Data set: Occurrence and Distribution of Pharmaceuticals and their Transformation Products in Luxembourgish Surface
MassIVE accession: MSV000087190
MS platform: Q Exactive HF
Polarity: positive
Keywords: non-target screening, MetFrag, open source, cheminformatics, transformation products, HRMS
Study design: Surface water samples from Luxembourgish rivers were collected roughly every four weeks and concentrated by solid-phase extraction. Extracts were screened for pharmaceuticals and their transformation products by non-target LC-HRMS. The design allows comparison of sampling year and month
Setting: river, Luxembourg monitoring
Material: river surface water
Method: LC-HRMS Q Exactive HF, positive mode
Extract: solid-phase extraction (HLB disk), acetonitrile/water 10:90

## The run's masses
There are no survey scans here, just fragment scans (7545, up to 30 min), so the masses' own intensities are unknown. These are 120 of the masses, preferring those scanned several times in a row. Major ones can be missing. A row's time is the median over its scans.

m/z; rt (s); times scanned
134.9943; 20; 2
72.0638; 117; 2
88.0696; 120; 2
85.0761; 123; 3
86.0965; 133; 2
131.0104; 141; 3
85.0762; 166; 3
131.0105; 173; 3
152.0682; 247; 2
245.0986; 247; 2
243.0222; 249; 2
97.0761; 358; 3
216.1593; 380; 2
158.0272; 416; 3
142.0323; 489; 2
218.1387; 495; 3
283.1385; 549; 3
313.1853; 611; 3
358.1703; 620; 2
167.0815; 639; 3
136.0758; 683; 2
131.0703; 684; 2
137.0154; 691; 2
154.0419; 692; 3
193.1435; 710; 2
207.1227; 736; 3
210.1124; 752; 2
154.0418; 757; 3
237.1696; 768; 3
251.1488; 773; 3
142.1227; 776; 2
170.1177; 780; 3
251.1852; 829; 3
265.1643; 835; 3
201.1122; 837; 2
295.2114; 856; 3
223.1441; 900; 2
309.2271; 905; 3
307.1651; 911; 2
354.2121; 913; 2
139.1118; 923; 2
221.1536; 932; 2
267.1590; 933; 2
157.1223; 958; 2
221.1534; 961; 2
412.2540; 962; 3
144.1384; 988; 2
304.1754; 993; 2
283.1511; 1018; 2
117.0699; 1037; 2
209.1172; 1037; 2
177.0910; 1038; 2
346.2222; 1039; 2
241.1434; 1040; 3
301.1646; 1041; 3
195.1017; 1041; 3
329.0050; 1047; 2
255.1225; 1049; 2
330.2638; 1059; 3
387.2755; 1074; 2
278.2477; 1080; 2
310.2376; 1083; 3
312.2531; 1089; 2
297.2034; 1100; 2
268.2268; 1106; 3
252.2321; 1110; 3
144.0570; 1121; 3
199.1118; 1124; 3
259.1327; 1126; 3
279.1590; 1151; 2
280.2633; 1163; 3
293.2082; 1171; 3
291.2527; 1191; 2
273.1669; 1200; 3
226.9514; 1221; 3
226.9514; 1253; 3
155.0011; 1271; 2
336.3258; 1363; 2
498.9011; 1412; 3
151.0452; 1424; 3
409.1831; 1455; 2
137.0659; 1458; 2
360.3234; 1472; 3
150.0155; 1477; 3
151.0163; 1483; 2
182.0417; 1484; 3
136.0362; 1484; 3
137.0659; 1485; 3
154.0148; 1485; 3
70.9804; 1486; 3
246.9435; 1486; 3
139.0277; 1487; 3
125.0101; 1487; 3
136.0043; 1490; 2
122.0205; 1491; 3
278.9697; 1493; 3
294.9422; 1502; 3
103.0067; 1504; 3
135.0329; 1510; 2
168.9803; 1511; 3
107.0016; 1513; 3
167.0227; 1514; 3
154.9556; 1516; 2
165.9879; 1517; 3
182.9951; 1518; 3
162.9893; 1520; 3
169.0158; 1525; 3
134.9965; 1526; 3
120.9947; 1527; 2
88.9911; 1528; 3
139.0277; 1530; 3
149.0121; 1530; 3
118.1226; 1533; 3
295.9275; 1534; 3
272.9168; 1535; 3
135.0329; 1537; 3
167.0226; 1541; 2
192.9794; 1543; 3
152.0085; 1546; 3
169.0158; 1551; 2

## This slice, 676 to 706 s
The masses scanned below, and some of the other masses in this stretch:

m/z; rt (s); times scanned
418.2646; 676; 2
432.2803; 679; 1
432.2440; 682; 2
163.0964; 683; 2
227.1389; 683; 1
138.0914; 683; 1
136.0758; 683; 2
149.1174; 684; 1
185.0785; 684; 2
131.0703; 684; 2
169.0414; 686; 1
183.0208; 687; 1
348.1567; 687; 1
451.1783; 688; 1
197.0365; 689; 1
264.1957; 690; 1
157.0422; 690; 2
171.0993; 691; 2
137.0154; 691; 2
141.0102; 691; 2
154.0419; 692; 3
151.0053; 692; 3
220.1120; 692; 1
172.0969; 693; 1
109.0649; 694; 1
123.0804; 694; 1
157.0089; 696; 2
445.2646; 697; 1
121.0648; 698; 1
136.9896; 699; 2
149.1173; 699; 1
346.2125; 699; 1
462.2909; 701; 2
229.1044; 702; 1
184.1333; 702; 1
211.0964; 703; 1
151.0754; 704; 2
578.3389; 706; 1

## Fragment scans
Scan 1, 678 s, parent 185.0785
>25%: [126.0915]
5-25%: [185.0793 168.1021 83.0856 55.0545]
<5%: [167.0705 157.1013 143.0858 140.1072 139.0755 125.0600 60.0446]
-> Tentative composition C7H14NaO4+. This ion alone may not settle the call. Some main peaks are unassigned, so the spectrum may be mixed.

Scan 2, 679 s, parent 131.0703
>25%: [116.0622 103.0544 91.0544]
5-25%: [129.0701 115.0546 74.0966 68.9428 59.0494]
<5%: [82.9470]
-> Tentative composition C6H11O3+. A better scan would help confirm this.

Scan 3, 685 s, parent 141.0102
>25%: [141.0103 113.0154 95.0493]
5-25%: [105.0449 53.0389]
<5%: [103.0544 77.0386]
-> Fragments: 113.0154 C6H6Cl+, 53.0389 C4H5+. Likely formula C7H5ClO ([M+H]+, ion C7H6ClO+). (p = 0.99).
Candidates for C7H5ClO [M+H]+, with the chance of each:
- 4-Chlorobenzaldehyde, O=Cc1ccc(Cl)cc1: 24%
- 2-Chlorobenzaldehyde, O=Cc1ccccc1Cl: 13%
- 3-chlorobenzaldehyde, O=Cc1cccc(Cl)c1: 10%
- something else: 53%

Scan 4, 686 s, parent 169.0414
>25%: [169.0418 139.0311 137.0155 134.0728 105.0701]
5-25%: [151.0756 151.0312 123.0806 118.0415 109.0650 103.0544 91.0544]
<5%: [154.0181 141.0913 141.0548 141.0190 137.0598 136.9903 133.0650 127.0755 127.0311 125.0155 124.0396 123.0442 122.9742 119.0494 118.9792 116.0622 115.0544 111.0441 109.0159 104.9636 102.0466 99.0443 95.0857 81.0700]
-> Assigned product ions: 139.0311 C8H8Cl+, 137.0155 C8H6Cl+, 105.0701 C8H9+, 91.0544 C7H7+. Ion formula C9H10ClO+; adduct and structure open. (p = 0.99).
Candidates for C9H11ClO2 [M+H-H2O]+, with the chance of each:
- 1-(4-chlorophenyl)-2-methoxyethanol, COCC(O)c1ccc(Cl)cc1: 10%
- something else: 90%

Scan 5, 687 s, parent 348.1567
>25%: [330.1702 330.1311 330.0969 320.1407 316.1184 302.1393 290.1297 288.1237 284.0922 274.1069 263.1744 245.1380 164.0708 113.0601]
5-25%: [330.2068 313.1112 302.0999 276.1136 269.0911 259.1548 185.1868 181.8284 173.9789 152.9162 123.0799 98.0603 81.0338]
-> Fragments with one fitting formula: 113.0601 C6H9O2+, 81.0338 C5H5O+.

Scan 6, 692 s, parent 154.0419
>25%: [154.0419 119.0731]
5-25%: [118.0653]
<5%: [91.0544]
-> Fragment formulas: 118.0653 C8H8N+, 91.0544 C7H7+. Ion formula C8H9ClN+; adduct and structure open. (p = 0.99).
Candidates for C8H8ClN [M+H]+, with the chance of each:
- 5-chloro-2,3-dihydro-1H-indole, Clc1ccc2c(c1)CCN2: 12%
- 4-chloro-2,3-dihydro-1H-indole, Clc1cccc2c1CCN2: 8%
- 7-chloro-2,3-dihydro-1H-indole, Clc1cccc2c1NCC2: 7%
- 6-chloro-2,3-dihydro-1H-indole, Clc1ccc2c(c1)NCC2: 3%
- something else: 70%

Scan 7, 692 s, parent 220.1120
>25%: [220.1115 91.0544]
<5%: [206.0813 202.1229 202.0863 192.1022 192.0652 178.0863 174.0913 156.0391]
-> Candidate ion formulas, none certain: C16H14N+, score 0.86.

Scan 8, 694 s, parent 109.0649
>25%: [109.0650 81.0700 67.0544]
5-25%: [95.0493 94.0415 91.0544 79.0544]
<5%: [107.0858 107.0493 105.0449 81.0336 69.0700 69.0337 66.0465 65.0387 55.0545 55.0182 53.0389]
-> Assigned product ions: 95.0493 C6H7O+, 91.0544 C7H7+, 81.0700 C6H9+, 79.0544 C6H7+, 67.0544 C5H7+, 55.0545 C4H7+. Likely formula C7H8O ([M+H]+, ion C7H9O+). (p = 0.99)

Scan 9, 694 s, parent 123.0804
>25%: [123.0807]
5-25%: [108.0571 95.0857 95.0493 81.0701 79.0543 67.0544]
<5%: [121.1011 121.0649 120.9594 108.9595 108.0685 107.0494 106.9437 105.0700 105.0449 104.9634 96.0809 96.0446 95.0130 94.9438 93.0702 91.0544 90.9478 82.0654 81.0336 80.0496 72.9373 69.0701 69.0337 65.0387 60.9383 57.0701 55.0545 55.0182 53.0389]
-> Likely formula C8H10O ([M+H]+, ion C8H11O+). (p = 0.96).
Candidates for C8H10O [M+H]+, with the chance of each:
- 3,4-Xylenol, Cc1ccc(O)cc1C: 6%
- 2-Methylbenzyl alcohol, Cc1ccccc1CO: 4%
- 2,4-dimethylphenol, Cc1ccc(O)c(C)c1: 4%
- 4-Ethylphenol, CCc1ccc(O)cc1: 4%
- 2,6-Xylenol, Cc1cccc(C)c1O: 4%
- something else: 78%

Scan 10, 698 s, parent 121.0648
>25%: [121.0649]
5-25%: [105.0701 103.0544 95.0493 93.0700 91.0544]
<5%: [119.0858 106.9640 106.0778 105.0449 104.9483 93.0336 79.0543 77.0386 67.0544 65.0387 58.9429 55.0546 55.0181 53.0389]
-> Fragment formulas: 103.0544 C8H7+, 95.0493 C6H7O+, 93.0700 C7H9+, 91.0544 C7H7+. Ion formula C8H9O+; adduct and structure open. (p = 1.00)

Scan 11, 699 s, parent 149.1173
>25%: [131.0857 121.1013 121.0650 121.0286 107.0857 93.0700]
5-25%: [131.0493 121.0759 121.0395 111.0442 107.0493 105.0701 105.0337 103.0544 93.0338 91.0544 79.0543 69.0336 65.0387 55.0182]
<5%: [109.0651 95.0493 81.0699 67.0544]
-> Ion formula C7H17O3+; adduct and structure open. This ion alone may not settle the call.

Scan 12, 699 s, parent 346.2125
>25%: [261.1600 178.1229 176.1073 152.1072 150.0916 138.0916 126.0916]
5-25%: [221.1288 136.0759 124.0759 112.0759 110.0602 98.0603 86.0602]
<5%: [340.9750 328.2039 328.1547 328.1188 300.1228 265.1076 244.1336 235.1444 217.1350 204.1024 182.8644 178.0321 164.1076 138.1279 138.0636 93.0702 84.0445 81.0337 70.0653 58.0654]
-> Candidate ion formulas, none certain: C19H28N3O3+, score 0.89. Top candidate: [M+H]+ of C19H27N3O3. If C19H28N3O3+: fragment formulas: 178.1229 C11H16NO+, 152.1072 C9H14NO+, 138.0916 C8H12NO+.

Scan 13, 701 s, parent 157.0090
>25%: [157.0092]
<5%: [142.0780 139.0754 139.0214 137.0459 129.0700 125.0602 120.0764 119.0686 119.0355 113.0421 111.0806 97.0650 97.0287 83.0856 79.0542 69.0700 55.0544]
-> No confident match or formula.

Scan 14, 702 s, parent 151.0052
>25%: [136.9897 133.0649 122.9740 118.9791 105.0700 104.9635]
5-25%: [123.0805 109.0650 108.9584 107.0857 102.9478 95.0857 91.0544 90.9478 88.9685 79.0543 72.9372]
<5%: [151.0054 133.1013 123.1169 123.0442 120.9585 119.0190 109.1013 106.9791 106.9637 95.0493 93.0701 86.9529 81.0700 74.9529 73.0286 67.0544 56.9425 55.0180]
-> Reads as inorganic or metal-containing ion. (p = 0.80)

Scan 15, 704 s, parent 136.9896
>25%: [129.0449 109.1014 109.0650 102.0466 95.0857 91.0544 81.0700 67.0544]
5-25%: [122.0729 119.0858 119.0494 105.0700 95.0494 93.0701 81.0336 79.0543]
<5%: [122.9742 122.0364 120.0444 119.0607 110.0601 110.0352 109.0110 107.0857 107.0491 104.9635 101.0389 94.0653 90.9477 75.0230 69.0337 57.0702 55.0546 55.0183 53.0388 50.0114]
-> No confident match or formula.

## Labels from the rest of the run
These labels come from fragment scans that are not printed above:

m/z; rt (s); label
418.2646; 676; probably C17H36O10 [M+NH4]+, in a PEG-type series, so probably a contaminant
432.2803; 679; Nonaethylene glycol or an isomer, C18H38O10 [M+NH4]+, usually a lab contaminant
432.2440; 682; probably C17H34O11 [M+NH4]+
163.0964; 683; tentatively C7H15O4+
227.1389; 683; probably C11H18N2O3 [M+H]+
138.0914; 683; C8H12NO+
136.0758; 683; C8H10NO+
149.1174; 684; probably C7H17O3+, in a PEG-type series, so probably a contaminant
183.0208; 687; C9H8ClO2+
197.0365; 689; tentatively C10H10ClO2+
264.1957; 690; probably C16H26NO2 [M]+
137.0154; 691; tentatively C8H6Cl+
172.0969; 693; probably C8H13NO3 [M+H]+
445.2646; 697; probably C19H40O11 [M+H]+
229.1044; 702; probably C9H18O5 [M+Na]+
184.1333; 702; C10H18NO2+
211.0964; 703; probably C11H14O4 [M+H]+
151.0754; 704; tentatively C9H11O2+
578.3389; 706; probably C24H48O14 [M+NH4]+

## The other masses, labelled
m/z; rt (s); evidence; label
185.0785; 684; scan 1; tentatively C7H14NaO4+ (the spectrum may be mixed)
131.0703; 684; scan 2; tentatively C6H11O3+
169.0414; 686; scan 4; C9H10ClO+
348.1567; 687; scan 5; unknown
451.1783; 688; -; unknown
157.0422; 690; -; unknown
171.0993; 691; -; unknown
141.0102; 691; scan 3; probably C7H5ClO [M+H]+
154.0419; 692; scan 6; C8H9ClN+
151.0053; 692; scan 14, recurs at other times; probably an inorganic or metal-containing ion (perhaps background, or a peak's tail)
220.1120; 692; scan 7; unknown
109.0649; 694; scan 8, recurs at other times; probably C7H8O [M+H]+ (perhaps background, or a peak's tail)
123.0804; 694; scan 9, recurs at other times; probably C8H10O [M+H]+ (perhaps background, or a peak's tail)
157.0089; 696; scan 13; unknown
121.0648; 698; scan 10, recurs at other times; C8H9O+ (perhaps background, or a peak's tail)
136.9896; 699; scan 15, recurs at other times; unknown (perhaps background, or a peak's tail)
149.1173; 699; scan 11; probably C7H17O3+, in a PEG-type series, so probably a contaminant
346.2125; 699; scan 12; unknown
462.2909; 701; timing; probably [M+NH4]+ of the molecule that gives 445.2646 (C19H40O11)

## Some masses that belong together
- At 697 s, 2 masses probably come from one molecule, C19H40O11: 445.2646 [M+H]+ and 462.2909 [M+NH4]+.